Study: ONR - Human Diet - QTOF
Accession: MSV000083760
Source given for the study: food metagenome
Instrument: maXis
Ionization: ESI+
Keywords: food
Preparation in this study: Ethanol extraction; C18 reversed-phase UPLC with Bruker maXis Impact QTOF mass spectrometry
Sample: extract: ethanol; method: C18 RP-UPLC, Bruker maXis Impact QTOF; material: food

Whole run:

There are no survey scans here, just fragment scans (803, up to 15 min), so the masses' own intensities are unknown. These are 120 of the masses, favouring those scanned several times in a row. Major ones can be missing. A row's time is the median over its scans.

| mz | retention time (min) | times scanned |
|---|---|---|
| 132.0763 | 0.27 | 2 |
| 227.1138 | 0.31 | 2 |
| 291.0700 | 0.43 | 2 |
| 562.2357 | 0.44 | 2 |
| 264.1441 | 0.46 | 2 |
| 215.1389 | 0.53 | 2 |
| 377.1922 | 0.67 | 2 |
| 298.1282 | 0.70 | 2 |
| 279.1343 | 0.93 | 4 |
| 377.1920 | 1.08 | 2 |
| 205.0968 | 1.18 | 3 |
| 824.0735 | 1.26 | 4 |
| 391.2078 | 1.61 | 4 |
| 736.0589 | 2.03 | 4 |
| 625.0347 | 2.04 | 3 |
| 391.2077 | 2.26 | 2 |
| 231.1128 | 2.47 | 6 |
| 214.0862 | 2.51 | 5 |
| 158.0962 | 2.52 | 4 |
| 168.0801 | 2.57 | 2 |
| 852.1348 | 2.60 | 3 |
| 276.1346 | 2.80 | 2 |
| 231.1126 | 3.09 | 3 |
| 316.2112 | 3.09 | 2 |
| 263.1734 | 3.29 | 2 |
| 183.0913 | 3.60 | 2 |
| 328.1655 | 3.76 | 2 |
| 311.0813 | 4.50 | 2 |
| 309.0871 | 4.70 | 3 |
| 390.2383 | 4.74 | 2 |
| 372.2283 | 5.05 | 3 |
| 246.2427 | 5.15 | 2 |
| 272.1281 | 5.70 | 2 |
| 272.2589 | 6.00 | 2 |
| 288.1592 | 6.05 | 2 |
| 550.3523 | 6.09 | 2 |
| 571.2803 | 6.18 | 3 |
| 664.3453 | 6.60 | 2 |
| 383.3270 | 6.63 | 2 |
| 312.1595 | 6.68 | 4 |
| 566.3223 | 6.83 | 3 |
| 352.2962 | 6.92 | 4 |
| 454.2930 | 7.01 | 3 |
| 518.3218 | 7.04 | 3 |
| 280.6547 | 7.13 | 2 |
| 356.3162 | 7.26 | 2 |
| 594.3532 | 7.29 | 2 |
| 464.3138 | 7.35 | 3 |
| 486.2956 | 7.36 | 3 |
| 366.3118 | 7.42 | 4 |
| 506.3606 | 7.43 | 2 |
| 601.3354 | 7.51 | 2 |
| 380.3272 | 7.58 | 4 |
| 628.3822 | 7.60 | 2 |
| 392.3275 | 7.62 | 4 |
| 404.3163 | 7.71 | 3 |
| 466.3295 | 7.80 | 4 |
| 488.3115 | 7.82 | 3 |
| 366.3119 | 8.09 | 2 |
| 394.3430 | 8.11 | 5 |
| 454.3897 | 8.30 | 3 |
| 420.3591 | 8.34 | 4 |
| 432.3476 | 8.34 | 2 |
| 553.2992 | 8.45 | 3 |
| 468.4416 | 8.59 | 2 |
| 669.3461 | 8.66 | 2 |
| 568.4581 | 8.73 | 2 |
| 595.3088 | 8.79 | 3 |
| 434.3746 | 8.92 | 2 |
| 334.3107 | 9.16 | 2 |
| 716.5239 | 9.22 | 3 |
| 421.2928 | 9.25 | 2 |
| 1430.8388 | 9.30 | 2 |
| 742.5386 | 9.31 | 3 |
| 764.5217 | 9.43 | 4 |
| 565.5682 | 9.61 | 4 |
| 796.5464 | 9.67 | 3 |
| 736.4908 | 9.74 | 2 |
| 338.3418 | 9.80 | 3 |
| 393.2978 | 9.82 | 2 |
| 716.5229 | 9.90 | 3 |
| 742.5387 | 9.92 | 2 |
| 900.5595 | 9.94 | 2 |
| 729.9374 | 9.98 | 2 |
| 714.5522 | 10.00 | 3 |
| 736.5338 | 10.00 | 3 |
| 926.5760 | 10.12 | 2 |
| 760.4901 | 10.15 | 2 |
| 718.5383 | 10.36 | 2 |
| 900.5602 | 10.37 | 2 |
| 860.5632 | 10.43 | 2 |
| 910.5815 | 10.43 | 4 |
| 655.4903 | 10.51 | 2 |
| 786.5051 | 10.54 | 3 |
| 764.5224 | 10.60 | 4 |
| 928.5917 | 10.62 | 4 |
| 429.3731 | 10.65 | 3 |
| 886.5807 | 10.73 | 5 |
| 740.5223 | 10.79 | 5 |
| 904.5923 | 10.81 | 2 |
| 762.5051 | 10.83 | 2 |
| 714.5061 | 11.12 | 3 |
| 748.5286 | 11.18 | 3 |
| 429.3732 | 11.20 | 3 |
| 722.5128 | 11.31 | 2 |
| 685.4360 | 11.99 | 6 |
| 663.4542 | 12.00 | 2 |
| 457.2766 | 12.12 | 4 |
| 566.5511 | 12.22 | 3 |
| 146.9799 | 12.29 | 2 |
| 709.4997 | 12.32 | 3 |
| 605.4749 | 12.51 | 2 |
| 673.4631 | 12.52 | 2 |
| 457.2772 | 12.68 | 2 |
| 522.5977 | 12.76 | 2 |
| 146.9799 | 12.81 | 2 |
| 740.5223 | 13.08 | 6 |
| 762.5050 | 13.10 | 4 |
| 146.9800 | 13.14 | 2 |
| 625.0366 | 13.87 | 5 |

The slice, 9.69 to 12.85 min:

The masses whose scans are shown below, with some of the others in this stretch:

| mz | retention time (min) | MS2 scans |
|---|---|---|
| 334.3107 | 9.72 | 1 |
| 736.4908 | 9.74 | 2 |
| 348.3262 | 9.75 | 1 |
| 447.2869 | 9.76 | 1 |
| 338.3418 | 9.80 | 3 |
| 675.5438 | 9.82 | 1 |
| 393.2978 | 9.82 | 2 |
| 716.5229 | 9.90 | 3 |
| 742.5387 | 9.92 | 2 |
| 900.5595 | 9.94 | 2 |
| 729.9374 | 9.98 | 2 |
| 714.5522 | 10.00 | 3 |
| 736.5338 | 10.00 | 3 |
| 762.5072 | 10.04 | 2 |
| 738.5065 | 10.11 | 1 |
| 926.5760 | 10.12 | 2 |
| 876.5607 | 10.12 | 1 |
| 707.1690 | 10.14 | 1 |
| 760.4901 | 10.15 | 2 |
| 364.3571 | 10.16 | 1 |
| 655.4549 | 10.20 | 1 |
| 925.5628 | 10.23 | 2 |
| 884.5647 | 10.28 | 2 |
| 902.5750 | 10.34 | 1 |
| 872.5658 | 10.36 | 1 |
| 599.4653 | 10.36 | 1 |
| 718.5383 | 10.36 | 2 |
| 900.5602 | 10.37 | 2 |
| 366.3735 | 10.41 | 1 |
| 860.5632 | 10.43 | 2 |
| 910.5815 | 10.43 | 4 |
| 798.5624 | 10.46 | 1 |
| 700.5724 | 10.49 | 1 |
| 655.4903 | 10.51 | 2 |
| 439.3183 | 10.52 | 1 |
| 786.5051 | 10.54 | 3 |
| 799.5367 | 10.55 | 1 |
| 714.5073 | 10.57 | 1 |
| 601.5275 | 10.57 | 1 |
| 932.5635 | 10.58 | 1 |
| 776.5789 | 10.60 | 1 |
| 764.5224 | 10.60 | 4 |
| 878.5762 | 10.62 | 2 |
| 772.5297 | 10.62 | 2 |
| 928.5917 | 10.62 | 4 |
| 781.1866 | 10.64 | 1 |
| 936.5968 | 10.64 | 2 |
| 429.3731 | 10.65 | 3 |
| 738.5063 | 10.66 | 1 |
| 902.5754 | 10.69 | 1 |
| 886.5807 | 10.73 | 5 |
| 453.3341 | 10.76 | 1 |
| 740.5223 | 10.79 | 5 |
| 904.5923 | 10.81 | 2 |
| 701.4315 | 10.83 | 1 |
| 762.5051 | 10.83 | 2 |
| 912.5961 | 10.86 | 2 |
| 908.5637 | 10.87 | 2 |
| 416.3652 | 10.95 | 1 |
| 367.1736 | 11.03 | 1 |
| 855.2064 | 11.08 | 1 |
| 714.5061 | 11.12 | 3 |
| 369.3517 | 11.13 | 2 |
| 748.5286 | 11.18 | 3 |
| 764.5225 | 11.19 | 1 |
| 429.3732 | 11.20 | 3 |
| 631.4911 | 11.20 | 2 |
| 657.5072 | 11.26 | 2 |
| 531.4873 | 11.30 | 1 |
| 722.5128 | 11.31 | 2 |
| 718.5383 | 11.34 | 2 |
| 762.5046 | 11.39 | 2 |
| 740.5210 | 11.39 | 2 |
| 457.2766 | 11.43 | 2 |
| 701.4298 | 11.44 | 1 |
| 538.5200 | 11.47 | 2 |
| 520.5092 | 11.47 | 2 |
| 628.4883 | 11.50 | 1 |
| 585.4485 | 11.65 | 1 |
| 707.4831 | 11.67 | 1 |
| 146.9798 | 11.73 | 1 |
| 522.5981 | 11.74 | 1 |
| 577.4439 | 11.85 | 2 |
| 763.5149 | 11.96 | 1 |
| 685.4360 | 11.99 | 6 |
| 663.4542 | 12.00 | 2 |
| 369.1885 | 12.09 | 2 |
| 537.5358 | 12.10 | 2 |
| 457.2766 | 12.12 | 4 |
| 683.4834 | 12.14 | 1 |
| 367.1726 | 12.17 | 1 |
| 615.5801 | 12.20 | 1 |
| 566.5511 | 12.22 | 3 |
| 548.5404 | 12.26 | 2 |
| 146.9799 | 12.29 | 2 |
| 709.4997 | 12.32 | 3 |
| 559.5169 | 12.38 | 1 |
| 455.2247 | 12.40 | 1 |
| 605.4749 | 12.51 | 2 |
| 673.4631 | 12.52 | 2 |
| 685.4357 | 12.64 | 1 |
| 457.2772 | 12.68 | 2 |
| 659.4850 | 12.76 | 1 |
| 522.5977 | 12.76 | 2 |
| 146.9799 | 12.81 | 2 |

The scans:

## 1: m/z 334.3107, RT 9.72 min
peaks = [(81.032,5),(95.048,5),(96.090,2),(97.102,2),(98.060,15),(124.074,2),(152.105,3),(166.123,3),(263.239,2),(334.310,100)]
The ion is C22H40NO+. Estimated probability 0.95. Class: Pyrrolidines.
Fragment ions:
95.048 C6H7O+
98.060 C5H8NO+
166.123 C10H16NO+
334.310 C22H40NO+ precursor

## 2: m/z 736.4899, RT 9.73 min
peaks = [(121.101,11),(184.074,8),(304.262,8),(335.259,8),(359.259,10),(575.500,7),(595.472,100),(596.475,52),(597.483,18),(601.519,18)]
The ion is C41H71NO8P+. Estimated probability 0.99. Class: Glycerophospholipids.
Fragment ions:
121.101 C9H13+
184.074 C5H15NO4P+
304.262 C20H34NO+
595.472 C39H63O4+
601.519 C39H69O4+

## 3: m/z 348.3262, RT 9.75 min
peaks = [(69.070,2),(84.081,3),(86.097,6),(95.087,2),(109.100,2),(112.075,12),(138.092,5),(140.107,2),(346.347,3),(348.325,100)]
The ion is C23H42NO+. Estimated probability 0.98.
Fragment ions:
69.070 C5H9+
84.081 C5H10N+
86.097 C5H12N+
112.075 C6H10NO+
138.092 C8H12NO+
140.107 C8H14NO+
348.325 C23H42NO+ precursor

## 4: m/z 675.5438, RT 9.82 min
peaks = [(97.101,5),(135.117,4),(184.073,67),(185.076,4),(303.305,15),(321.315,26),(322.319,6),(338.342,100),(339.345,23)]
[M+H]+ of SM 32:1;O2, C37H75N2O6P (rule-based lipid annotation).
Fragment ions:
97.101 C7H13+
135.117 C10H15+
184.073 C5H15NO4P+
303.305 C22H39+
321.315 C22H41O+
338.342 C22H44NO+

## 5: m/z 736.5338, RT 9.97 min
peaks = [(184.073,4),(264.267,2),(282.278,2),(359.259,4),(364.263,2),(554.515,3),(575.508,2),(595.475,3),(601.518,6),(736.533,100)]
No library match. No formula scored well.

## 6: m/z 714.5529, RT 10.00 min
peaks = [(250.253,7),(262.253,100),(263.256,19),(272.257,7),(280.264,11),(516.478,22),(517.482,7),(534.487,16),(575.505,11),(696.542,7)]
A weak lead: HexCer 34:2;O3, C40H75NO9, [M+H]+. Estimated probability 0.52.
Fragment ions:
250.253 C17H32N+
262.253 C18H32N+
280.264 C18H34NO+
516.478 C34H62NO2+
534.487 C34H64NO3+
696.542 C40H74NO8+ (loss of H2O)

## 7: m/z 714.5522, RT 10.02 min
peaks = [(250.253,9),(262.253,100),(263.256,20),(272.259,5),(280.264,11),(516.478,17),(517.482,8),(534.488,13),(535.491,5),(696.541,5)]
A weak lead: HexCer 34:2;O3, C40H75NO9, [M+H]+. Estimated probability 0.53.
Fragment ions:
250.253 C17H32N+
262.253 C18H32N+
516.478 C34H62NO2+
534.488 C34H64NO3+
696.541 C40H74NO8+ (loss of H2O)

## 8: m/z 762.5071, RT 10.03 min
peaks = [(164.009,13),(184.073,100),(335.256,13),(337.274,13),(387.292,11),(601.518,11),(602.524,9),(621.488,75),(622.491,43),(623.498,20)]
The ion is C43H73NO8P+. Estimated probability 0.98. Class: Glycerophospholipids.
Fragment ions:
184.073 C5H15NO4P+
337.274 C21H37O3+
387.292 C28H37N+•
601.518 C39H69O4+
621.488 C41H65O4+

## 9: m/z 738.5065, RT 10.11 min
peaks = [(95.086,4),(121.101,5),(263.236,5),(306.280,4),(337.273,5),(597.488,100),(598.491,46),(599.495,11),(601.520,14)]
[M+H]+ of PE 36:5, C41H72NO8P (rule-based lipid annotation).
Fragment ions:
95.086 C7H11+
121.101 C9H13+
263.236 C18H31O+
337.273 C21H37O3+
597.488 C39H65O4+
601.520 C39H69O4+

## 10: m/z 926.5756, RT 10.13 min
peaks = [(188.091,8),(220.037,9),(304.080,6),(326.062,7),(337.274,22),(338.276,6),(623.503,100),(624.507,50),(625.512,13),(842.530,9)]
The ion is C49H85NO13P+. Estimated probability 0.96.
Fragment ions:
188.091 C8H14NO4+
220.037 C7H11NO5P+
304.080 C15H14NO6+
337.274 C21H37O3+
623.503 C41H67O4+
842.530 C48H77NO9P+

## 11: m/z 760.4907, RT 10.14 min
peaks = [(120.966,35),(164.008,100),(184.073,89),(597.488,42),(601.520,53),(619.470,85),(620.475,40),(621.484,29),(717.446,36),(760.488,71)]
Elutes with scan 9, and together they fit one molecule, C41H72NO8P, as [M+H]+ there and [M+Na]+ here. The ion is then C41H72NNaO8P+.
Fragment ions:
164.008 C2H8NNaO4P+
597.488 C39H65O4+
601.520 C39H69O4+
717.446 C39H67NaO8P+ (loss of C2H5N)
760.488 C41H72NNaO8P+ precursor

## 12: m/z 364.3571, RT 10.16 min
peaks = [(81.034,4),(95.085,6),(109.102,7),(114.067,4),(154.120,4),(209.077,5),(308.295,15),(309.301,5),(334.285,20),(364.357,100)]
Ion formula probably C24H46NO+.

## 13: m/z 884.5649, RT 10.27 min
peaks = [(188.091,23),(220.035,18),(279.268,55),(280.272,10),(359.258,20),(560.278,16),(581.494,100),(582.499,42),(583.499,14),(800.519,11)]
Ion C47H83NO12P+, likely [M+H]+ of C47H82NO12P; structure open. Estimated probability 0.78.
Ranked candidates for C47H82NO12P [M+H]+:
CCC=CCC=CCC=CCC=CCC=CCCCC(=O)OC(COC=CCCCCCCCCCCCCCC)COP(=O)(O)OCCNCC1(O)OCC(O)C(O)C1O (in silico) 0.17
not listed 0.83
Fragment ions:
188.091 C8H14NO4+
220.035 C11H8O5+•
279.268 C19H35O+
359.258 C23H35O3+
800.519 C46H75NO8P+

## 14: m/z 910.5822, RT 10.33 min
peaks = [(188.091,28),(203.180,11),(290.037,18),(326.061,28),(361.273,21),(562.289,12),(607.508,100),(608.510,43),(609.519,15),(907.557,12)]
Ion formula probably C49H85NO12P+. A better scan would help confirm this. Estimated probability 0.67.
Ranked candidates for C49H84NO12P [M+H]+:
CCC=CCC=CCC=CCC=CCC=CCC=CCCC(=O)OC(COC=CCCCCCCCCCCCCCC)COP(=O)(O)OCCNCC1(O)OCC(O)C(O)C1O 0.36
not listed 0.64
Fragment ions:
188.091 C8H14NO4+
203.180 C15H23+
361.273 C23H37O3+
562.289 C27H47O10P+•
607.508 C41H67O3+
609.519 C34H74O6P+

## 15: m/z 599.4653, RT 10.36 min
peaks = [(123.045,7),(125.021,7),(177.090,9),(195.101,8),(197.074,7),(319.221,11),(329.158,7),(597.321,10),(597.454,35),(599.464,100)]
Ion formula probably C36H64NaO5+. A better scan would help confirm this.

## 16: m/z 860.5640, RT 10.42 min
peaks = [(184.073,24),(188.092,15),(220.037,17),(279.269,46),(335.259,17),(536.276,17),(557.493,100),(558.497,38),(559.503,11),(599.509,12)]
Ion formula probably C45H83NO12P+. Estimated probability 0.66.
Ranked candidates for C45H82NO12P [M+H]+:
CCC=CCC=CCC=CCCCCCCCC(=O)OC(COC=CCCCCCCCCCCCCCC)COP(=O)(O)OCCNCC1(O)OCC(O)C(O)C1O (in silico) 0.20
not listed 0.80
Fragment ions:
184.073 C5H15NO4P+
188.092 C8H14NO4+
220.037 C7H11NO5P+
335.259 C24H33N+•
557.493 C37H65O3+

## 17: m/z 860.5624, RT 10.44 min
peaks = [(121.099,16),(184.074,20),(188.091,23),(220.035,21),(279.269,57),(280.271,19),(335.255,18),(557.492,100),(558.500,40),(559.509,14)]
Ion formula probably C45H83NO12P+. Estimated probability 0.66.
Ranked candidates for C45H82NO12P [M+H]+:
CCC=CCC=CCC=CCCCCCCCC(=O)OC(COC=CCCCCCCCCCCCCCC)COP(=O)(O)OCCNCC1(O)OCC(O)C(O)C1O (in silico) 0.20
not listed 0.80
Fragment ions:
184.074 C5H15NO4P+
188.091 C8H14NO4+
557.492 C37H65O3+
558.500 C33H69NO3P+
559.509 C37H67O3+

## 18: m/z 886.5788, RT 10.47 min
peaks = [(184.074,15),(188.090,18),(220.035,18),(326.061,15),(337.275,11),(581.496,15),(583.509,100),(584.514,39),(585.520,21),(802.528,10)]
Ion formula probably C47H85NO12P+. A better scan would help confirm this. Estimated probability 0.69.
Ranked candidates for C47H84NO12P [M+H]+:
CCCCCC=CCC=CCC=CCC=CCCCC(=O)OC(COC=CCCCCCCCCCCCCCC)COP(=O)(O)OCCNCC1(O)OCC(O)C(O)C1O 0.41
not listed 0.59
Fragment ions:
188.090 C8H14NO4+
583.509 C39H67O3+

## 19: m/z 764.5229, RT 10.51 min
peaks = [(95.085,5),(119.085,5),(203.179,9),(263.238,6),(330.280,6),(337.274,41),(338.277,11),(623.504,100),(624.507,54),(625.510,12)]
Level 3: PE 38:6 | C43H74NO8P | [M+H]+.
Fragment ions:
95.085 C7H11+
119.085 C9H11+
203.179 C15H23+
263.238 C18H31O+
330.280 C22H36NO+
337.274 C21H37O3+
623.504 C41H67O4+

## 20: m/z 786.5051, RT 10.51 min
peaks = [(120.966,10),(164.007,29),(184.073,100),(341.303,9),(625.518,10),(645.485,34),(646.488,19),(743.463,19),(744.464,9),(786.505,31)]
Elutes with scan 19, and together they fit one molecule, C43H74NO8P, as [M+H]+ there and [M+Na]+ here. The ion is then C43H74NNaO8P+.
Fragment ions:
164.007 C2H8NNaO4P+
341.303 C21H41O3+
743.463 C41H69NaO8P+ (loss of C2H5N)
786.505 C43H74NNaO8P+ precursor

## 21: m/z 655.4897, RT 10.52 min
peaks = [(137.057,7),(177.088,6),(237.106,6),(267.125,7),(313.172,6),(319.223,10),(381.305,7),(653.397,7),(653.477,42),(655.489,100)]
Ion formula probably C39H68NaO6+. A better scan would help confirm this.

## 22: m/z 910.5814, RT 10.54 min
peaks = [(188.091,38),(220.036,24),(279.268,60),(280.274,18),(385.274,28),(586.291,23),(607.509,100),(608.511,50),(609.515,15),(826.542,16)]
Tentatively CCC=CCC=CCC=CCC=CCC=CCC=CCCC(=O)OC(COC=CCCCCCCCCCCCCCC)COP(=O)(O)OCCNCC1(O)OCC(O)C(O)C1O or a related isomer (C49H84NO12P, [M+H]+). Estimated probability 0.59.
Fragment ions:
188.091 C8H14NO4+
220.036 C7H11NO5P+
279.268 C19H35O+
385.274 C25H37O3+
586.291 C29H47O10P+•
607.509 C41H67O3+

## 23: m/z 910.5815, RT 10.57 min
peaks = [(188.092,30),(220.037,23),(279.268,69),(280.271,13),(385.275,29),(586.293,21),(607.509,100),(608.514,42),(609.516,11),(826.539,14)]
Tentatively CCC=CCC=CCC=CCC=CCC=CCC=CCCC(=O)OC(COC=CCCCCCCCCCCCCCC)COP(=O)(O)OCCNCC1(O)OCC(O)C(O)C1O or a related isomer (C49H84NO12P, [M+H]+). Estimated probability 0.59.
Fragment ions:
188.092 C8H14NO4+
220.037 C7H11NO5P+
279.268 C19H35O+
385.275 C28H35N+•
607.509 C41H67O3+
826.539 C48H77NO8P+

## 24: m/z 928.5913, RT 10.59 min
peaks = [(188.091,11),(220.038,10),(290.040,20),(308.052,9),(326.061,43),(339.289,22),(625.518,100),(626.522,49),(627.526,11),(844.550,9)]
Ion C49H87NO13P+, likely [M+H]+ of C49H86NO13P; structure open. Estimated probability 0.93. Class: Glycerophospholipids.
Fragment ions:
188.091 C8H14NO4+
220.038 C7H11NO5P+
308.052 C10H15NO8P+
339.289 C21H39O3+
625.518 C41H69O4+
844.550 C48H79NO9P+

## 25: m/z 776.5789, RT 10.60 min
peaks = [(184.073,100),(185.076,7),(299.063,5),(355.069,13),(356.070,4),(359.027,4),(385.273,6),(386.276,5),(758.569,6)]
Likely the lipid PC 34:1;O (C42H82NO9P, [M+H]+). Estimated probability 0.72.
Fragment ions:
184.073 C5H15NO4P+
385.273 C25H37O3+
758.569 C42H81NO8P+ (loss of H2O)

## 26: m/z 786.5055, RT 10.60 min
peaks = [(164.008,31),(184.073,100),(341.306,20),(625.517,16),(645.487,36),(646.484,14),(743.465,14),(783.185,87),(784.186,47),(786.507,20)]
Comes out with scan 19, and the two masses fit one molecule, C43H74NO8P, as [M+H]+ there and [M+Na]+ here. So this ion is probably C43H74NNaO8P+.
Fragment ions:
164.008 C2H8NNaO4P+
341.306 C21H41O3+
645.487 C39H68NO4P+•
786.507 C43H74NNaO8P+ precursor

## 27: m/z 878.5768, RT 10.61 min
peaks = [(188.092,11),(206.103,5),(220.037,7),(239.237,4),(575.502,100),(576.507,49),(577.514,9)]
Tentatively CCCCCC=CCC=CCCCCCCCC(=O)OC(COC(=O)CCCCCCCCCCCCCCC)COP(=O)(O)OCCNCC1(O)OCC(O)C(O)C1O or a related isomer (C45H84NO13P, [M+H]+). Estimated probability 0.60. Class: Glycerophospholipids.
Fragment ions:
188.092 C8H14NO4+
220.037 C7H11NO5P+
239.237 C16H31O+
575.502 C37H67O4+

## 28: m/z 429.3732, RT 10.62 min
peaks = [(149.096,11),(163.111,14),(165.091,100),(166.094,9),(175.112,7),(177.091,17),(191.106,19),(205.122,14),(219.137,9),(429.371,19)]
Ion C29H49O2+, likely [M+H]+ of C29H48O2; structure open. Estimated probability 0.72. Class: Prenol lipids.
Fragment ions:
149.096 C10H13O+
163.111 C11H15O+
165.091 C10H13O2+
175.112 C12H15O+
177.091 C11H13O2+
191.106 C12H15O2+
205.122 C13H17O2+
219.137 C14H19O2+
429.371 C29H49O2+ precursor

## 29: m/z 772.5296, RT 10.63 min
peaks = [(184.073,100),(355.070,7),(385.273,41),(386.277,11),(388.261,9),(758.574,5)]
The ion is C45H75NO7P+. Estimated probability 0.93. Class: Glycerophospholipids.
Fragment ions:
184.073 C5H15NO4P+
385.273 C25H37O3+
388.261 C20H39NO4P+

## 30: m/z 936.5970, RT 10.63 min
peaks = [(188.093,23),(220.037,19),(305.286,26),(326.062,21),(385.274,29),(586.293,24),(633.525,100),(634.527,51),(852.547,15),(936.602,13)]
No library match. No formula scored well.

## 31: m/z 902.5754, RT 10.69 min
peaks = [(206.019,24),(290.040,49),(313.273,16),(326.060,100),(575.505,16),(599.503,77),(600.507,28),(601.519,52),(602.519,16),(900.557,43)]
Likely the lipid PI 38:5 (C47H81O13P, [M+NH4]+). Estimated probability 0.75.
Fragment ions:
313.273 C19H37O3+
599.503 C39H67O4+
601.519 C39H69O4+

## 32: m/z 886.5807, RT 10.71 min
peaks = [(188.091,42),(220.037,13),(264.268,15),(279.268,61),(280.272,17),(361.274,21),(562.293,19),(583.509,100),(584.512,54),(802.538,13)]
Tentatively CCCCCC=CCC=CCC=CCC=CCCCC(=O)OC(COC=CCCCCCCCCCCCCCC)COP(=O)(O)OCCNCC1(O)OCC(O)C(O)C1O or a related isomer (C47H84NO12P, [M+H]+). Estimated probability 0.66.
Fragment ions:
188.091 C8H14NO4+
220.037 C7H11NO5P+
264.268 C18H34N+
279.268 C19H35O+
361.274 C23H37O3+
583.509 C39H67O3+
802.538 C46H77NO8P+

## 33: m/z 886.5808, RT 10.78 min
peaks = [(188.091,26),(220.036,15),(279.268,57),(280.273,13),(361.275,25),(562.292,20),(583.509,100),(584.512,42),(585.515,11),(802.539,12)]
Tentatively CCCCCC=CCC=CCC=CCC=CCCCC(=O)OC(COC=CCCCCCCCCCCCCCC)COP(=O)(O)OCCNCC1(O)OCC(O)C(O)C1O or a related isomer (C47H84NO12P, [M+H]+). Estimated probability 0.68. Class: Glycerophospholipids.
Fragment ions:
188.091 C8H14NO4+
220.036 C11H8O5+•
279.268 C19H35O+
583.509 C39H67O3+
802.539 C46H77NO8P+

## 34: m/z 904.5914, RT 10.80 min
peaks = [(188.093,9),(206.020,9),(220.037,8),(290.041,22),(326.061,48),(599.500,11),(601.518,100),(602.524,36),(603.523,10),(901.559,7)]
Ion C47H87NO13P+, likely [M+H]+ of C47H86NO13P; structure open. Estimated probability 0.92. Class: Glycerophospholipids.
Ranked candidates for C47H86NO13P [M+H]+:
CCCCCC=CCC=CCCCCCCCC(=O)OC(COC(=O)CCCCCCCC=CCCCCCCCC)COP(=O)(O)OCCNCC1(O)OCC(O)C(O)C1O (in silico) 0.10
not listed 0.90
Fragment ions:
220.037 C7H11NO5P+
290.041 C14H10O7+•
599.500 C39H67O4+
601.518 C39H69O4+

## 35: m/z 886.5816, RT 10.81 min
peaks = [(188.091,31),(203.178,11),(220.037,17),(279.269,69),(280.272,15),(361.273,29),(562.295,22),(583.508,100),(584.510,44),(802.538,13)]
Comes out with scan 34, and together they fit one molecule, C47H86NO13P, as [M+H]+ there and [M+H-H2O]+ here. From this scan alone: Tentatively CCCCCC=CCC=CCC=CCC=CCCCC(=O)OC(COC=CCCCCCCCCCCCCCC)COP(=O)(O)OCCNCC1(O)OCC(O)C(O)C1O or a related isomer (C47H84NO12P, [M+H]+). Estimated probability 0.68. Class: Glycerophospholipids.
Fragment ions:
188.091 C8H14NO4+
203.178 C15H23+
220.037 C7H11NO5P+
279.269 C19H35O+
361.273 C23H37O3+
583.508 C39H67O3+
802.538 C46H77NO8P+

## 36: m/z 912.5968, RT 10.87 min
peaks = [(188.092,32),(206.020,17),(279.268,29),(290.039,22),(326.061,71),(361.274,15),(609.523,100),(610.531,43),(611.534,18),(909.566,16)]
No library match. No formula scored well.

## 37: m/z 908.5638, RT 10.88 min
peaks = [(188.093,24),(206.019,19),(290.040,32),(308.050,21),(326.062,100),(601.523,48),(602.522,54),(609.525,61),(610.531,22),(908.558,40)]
Tentatively CCCCCC=CCC=CCC=CCC=CCCCC(=O)OC(COC=CCCCCCCCCCCCCCC)COP(=O)(O)OCCNCC1(O)OCC(O)C(O)C1O or a related isomer (C47H84NO12P, [M+Na]+). Estimated probability 0.60. Class: Glycerophospholipids.
Fragment ions:
206.019 C4H10NNaO5P+
290.040 C8H14NNaO7P+
908.558 C47H84NNaO12P+ precursor

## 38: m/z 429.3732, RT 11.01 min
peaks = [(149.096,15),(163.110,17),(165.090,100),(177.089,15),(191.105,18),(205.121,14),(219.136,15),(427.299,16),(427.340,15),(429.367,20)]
The ion is C29H49O2+. A better scan would help confirm this. Estimated probability 0.97.
Fragment ions:
149.096 C10H13O+
165.090 C10H13O2+
205.121 C13H17O2+

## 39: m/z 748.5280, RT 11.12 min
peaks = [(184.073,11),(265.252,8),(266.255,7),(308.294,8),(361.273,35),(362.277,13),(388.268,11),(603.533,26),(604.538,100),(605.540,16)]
Ion C43H75NO7P+, likely [M+H]+ of C43H74NO7P; structure open.

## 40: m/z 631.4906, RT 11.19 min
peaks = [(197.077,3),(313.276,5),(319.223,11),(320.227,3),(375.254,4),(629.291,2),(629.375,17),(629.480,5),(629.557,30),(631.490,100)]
The ion is C37H68NaO6+. A better scan would help confirm this.

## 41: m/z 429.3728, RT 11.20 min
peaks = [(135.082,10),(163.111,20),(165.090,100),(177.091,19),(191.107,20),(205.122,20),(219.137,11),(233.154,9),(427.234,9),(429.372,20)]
Ion C29H49O2+, likely [M+H]+ of C29H48O2; structure open. Estimated probability 0.71. Class: Prenol lipids.
Fragment ions:
163.111 C11H15O+
165.090 C10H13O2+
177.091 C11H13O2+
191.107 C12H15O2+
205.122 C13H17O2+
219.137 C14H19O2+
233.154 C15H21O2+
429.372 C29H49O2+ precursor

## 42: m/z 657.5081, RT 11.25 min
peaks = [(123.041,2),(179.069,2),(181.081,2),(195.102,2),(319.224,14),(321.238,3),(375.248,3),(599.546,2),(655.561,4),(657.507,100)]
Ion formula probably C39H70NaO6+.
Fragment ions:
123.041 C5H8NaO2+
179.069 C10H11O3+
195.102 C11H15O3+
319.224 C18H32NaO3+
657.507 C39H70NaO6+ precursor

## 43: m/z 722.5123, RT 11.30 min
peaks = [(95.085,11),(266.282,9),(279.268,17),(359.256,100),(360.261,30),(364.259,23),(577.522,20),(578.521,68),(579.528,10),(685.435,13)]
Ion C41H73NO7P+, likely [M+H]+ of C41H72NO7P; structure open. Estimated probability 0.98. Class: Glycerophospholipids.
Fragment ions:
95.085 C7H11+
279.268 C19H35O+
359.256 C23H35O3+
577.522 C40H67NO+•

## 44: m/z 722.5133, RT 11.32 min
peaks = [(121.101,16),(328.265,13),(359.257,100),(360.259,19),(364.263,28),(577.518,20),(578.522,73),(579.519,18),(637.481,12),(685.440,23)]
Ion C41H73NO7P+, likely [M+H]+ of C41H72NO7P; structure open. Estimated probability 0.87. Class: Glycerophospholipids.
Fragment ions:
121.101 C9H13+
359.257 C23H35O3+
364.263 C25H34NO+
577.518 C37H69O4+

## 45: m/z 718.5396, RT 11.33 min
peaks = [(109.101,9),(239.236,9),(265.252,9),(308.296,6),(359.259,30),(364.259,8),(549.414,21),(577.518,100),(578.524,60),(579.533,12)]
phosphatidylethanolamine; PE 34:1; C39H76NO8P; [M+H]+. Sum composition; the individual chains are not resolved.
Fragment ions:
109.101 C8H13+
239.236 C16H31O+
265.252 C18H33O+
359.259 C23H35O3+
577.518 C37H69O4+
579.533 C37H71O4+

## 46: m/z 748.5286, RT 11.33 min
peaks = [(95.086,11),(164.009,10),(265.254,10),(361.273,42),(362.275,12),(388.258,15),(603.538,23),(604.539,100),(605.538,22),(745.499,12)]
Ion C43H75NO7P+, likely [M+H]+ of C43H74NO7P; structure open. Estimated probability 0.82. Class: Glycerophospholipids.
Fragment ions:
95.086 C7H11+
361.273 C23H37O3+
603.538 C42H69NO+•
604.539 C39H72O4+•
605.538 C38H71NO4+•

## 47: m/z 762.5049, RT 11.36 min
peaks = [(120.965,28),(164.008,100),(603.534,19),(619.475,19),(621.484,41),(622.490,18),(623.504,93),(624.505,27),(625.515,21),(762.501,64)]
Comes out with scan 45, and the two masses fit one molecule, C39H76NO8P, as [M+H]+ there and [M+2Na-H]+ here. Without that clue: Ion C41H74NNaO8P+, likely [M+Na]+ of C41H74NO8P; structure open. Estimated probability 0.87. Class: Glycerophospholipids.
Fragment ions:
164.008 C2H8NNaO4P+
603.534 C39H71O4+
623.504 C37H70NO4P+•
625.515 C39H70NaO4+

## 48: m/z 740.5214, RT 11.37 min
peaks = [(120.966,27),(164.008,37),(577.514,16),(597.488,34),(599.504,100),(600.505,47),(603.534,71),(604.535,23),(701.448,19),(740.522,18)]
Appears at about the same time as scan 45, and the two masses fit one molecule, C39H76NO8P, as [M+H]+ there and [M+Na]+ here. Likely the lipid PE 34:1 (C39H76NO8P, [M+Na]+). This ion alone may not settle the call. Estimated probability 0.78.
Fragment ions:
164.008 C2H8NNaO4P+
577.514 C35H70NaO4+
740.522 C39H76NNaO8P+ precursor

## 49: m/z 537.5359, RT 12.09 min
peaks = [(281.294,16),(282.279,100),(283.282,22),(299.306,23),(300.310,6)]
Tentatively N-[2-(hexadecanoylamino)ethyl]hexadecanamide, CCCCCCCCCCCCCCCC(=O)NCCNC(=O)CCCCCCCCCCCCCCC or a related isomer (C34H68N2O2, [M+H]+). Estimated probability 0.68. Class: Fatty Acyls.
Fragment ions:
281.294 C18H37N2+
282.279 C18H36NO+
299.306 C18H39N2O+

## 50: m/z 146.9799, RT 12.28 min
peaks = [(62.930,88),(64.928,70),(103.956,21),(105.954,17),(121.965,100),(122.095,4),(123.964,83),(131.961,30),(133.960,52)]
Reads as inorganic or metal-containing ion. Estimated probability 0.80.

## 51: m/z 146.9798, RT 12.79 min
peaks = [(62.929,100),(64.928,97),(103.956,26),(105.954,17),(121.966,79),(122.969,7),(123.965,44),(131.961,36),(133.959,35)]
Reads as inorganic or metal-containing ion. Estimated probability 0.80.

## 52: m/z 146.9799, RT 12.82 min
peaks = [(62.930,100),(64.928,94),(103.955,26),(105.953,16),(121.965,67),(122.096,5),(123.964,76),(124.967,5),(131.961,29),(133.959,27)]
Reads as inorganic or metal-containing ion. Estimated probability 0.80.

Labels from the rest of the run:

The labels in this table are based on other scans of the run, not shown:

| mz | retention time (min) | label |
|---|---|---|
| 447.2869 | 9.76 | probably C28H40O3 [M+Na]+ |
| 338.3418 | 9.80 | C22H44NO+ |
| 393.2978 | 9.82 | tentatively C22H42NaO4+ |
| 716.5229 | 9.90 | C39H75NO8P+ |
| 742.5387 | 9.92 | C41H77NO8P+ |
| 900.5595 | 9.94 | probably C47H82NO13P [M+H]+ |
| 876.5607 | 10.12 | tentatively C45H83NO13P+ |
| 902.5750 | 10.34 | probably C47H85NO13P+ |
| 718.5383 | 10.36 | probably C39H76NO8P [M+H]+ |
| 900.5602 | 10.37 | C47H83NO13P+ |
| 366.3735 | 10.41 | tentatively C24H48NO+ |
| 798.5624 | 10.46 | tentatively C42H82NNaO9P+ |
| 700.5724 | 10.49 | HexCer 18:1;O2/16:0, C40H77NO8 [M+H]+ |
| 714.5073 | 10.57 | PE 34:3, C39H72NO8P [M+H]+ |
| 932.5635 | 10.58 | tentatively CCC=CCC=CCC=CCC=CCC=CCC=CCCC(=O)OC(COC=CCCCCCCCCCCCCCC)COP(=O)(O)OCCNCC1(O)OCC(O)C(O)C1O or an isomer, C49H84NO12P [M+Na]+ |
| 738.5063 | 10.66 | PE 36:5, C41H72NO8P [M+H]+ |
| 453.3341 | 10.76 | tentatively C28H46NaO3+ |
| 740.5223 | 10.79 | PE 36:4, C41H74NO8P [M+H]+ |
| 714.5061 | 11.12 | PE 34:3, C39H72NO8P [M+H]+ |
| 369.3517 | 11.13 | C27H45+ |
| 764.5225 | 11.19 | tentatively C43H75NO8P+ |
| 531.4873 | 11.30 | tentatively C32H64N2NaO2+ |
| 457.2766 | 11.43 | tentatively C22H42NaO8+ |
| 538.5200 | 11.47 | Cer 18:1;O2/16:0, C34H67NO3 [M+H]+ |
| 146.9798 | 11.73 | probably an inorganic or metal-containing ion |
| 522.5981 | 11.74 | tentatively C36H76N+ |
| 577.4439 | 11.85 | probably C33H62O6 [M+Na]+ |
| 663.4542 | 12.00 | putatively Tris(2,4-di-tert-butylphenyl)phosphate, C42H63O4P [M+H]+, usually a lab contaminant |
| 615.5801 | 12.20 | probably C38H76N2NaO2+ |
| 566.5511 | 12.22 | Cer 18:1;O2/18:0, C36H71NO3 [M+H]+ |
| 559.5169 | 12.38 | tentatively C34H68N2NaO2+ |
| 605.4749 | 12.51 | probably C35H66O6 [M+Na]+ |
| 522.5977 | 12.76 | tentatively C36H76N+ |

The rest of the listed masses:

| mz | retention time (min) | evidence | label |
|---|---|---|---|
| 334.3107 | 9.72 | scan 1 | C22H40NO+ |
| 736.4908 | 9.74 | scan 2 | C41H71NO8P+ |
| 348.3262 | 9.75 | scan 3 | C23H42NO+ |
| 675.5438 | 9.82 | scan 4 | SM 32:1;O2, C37H75N2O6P [M+H]+ |
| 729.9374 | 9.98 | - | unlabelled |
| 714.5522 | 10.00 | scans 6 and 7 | tentatively HexCer 34:2;O3, C40H75NO9 [M+H]+ |
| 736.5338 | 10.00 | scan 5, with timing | probably [M+Na]+ of the molecule that gives 714.5522 (tentatively HexCer 34:2;O3) |
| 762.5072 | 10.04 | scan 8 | C43H73NO8P+ |
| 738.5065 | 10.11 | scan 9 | PE 36:5, C41H72NO8P [M+H]+ |
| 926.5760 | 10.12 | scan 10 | C49H85NO13P+ |
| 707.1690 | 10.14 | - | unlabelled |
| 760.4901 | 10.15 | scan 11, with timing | probably [M+Na]+ of the molecule that gives 738.5065 (PE 36:5) |
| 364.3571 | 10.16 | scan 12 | tentatively C24H46NO+ |
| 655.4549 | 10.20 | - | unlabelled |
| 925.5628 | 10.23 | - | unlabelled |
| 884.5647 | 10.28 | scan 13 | probably C47H82NO12P [M+H]+ |
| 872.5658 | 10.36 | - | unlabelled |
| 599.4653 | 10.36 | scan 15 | tentatively C36H64NaO5+ |
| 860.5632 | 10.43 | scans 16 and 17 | tentatively C45H83NO12P+ |
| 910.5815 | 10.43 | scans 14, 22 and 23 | tentatively CCC=CCC=CCC=CCC=CCC=CCC=CCCC(=O)OC(COC=CCCCCCCCCCCCCCC)COP(=O)(O)OCCNCC1(O)OCC(O)C(O)C1O or an isomer, C49H84NO12P [M+H]+ |
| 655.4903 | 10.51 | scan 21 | tentatively C39H68NaO6+ |
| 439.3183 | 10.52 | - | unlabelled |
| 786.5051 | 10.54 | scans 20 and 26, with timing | probably [M+Na]+ of the molecule that gives 764.5224 (PE 38:6) |
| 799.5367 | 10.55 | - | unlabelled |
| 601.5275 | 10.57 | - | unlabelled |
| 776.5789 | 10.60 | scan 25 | likely PC 34:1;O, C42H82NO9P [M+H]+ |
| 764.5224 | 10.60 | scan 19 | PE 38:6, C43H74NO8P [M+H]+ |
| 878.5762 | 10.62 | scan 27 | tentatively CCCCCC=CCC=CCCCCCCCC(=O)OC(COC(=O)CCCCCCCCCCCCCCC)COP(=O)(O)OCCNCC1(O)OCC(O)C(O)C1O or an isomer, C45H84NO13P [M+H]+ |
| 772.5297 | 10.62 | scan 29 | C45H75NO7P+ |
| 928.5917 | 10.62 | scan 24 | probably C49H86NO13P [M+H]+ |
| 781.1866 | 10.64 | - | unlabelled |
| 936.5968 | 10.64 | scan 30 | unlabelled |
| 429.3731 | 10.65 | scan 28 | probably C29H48O2 [M+H]+ |
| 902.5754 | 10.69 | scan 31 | likely PI 38:5, C47H81O13P [M+NH4]+ |
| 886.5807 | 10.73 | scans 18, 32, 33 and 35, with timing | tentatively CCCCCC=CCC=CCC=CCC=CCCCC(=O)OC(COC=CCCCCCCCCCCCCCC)COP(=O)(O)OCCNCC1(O)OCC(O)C(O)C1O or an isomer, C47H84NO12P [M+H]+, though it may just be [M+H-H2O]+ of the molecule that gives 904.5923 (C47H86NO13P) |
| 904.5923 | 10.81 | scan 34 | probably C47H86NO13P [M+H]+ |
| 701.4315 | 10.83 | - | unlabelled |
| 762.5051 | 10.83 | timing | probably [M+Na]+ of the molecule that gives 740.5223 (PE 36:4) |
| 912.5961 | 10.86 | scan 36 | unlabelled |
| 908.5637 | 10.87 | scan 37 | tentatively CCCCCC=CCC=CCC=CCC=CCCCC(=O)OC(COC=CCCCCCCCCCCCCCC)COP(=O)(O)OCCNCC1(O)OCC(O)C(O)C1O or an isomer, C47H84NO12P [M+Na]+ |
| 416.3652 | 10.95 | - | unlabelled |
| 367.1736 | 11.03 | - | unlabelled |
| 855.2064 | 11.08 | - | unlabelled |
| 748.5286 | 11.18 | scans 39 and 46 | probably C43H74NO7P [M+H]+ |
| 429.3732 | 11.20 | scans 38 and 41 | probably C29H48O2 [M+H]+ |
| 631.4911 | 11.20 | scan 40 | probably C37H68NaO6+ |
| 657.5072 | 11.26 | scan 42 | tentatively C39H70NaO6+ |
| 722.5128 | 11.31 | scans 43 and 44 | probably C41H72NO7P [M+H]+ |
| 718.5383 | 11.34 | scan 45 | PE 34:1, C39H76NO8P [M+H]+ |
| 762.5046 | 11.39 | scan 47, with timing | probably C41H74NO8P [M+Na]+, though it may just be [M+2Na-H]+ of the molecule that gives 718.5383 (PE 34:1) |
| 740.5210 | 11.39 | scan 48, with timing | probably [M+Na]+ of the molecule that gives 718.5383 (PE 34:1) |
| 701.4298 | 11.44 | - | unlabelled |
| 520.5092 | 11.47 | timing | probably [M+H-H2O]+ of the molecule that gives 538.5200 (Cer 18:1;O2/16:0) |
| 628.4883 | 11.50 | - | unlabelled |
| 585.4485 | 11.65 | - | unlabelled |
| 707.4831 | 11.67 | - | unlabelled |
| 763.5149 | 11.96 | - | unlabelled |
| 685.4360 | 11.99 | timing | probably [M+Na]+ of the molecule that gives 663.4542 (putatively Tris(2,4-di-tert-butylphenyl)phosphate), usually a lab contaminant |
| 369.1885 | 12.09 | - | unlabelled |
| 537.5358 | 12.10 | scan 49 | tentatively N-[2-(hexadecanoylamino)ethyl]hexadecanamide or an isomer, C34H68N2O2 [M+H]+, usually a lab contaminant |
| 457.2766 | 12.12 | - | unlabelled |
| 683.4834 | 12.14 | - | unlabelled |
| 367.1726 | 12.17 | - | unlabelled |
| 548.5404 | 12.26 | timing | probably [M+H-H2O]+ of the molecule that gives 566.5511 (Cer 18:1;O2/18:0) |
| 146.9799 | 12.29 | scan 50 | probably an inorganic or metal-containing ion |
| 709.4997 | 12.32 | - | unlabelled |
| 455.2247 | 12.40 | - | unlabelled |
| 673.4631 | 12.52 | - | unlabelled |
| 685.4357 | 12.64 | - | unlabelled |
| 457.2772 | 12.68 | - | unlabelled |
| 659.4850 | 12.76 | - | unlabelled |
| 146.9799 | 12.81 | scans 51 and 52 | probably an inorganic or metal-containing ion |

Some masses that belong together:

- At 10.00 min, 2 masses probably come from one molecule, tentatively HexCer 34:2;O3 (C40H75NO9): 714.5522 [M+H]+ and 736.5338 [M+Na]+.
- At 10.11 min, 2 masses probably come from one molecule, PE 36:5 (C41H72NO8P): 738.5065 [M+H]+ and 760.4901 [M+Na]+.
- At 10.60 min, 2 masses probably come from one molecule, PE 38:6 (C43H74NO8P): 764.5224 [M+H]+ and 786.5051 [M+Na]+.
- At 10.79 min, 2 masses probably come from one molecule, PE 36:4 (C41H74NO8P): 740.5223 [M+H]+ and 762.5051 [M+Na]+.
- At 11.34 min, 2 masses probably come from one molecule, PE 34:1 (C39H76NO8P): 718.5383 [M+H]+ and 740.5210 [M+Na]+.
- At 11.47 min, 2 masses probably come from one molecule, Cer 18:1;O2/16:0 (C34H67NO3): 538.5200 [M+H]+ and 520.5092 [M+H-H2O]+.
- At 12.00 min, 2 masses probably come from one molecule, putatively Tris(2,4-di-tert-butylphenyl)phosphate (C42H63O4P), usually a lab contaminant: 663.4542 [M+H]+ and 685.4360 [M+Na]+.
- At 12.22 min, 2 masses probably come from one molecule, Cer 18:1;O2/18:0 (C36H71NO3): 566.5511 [M+H]+ and 548.5404 [M+H-H2O]+.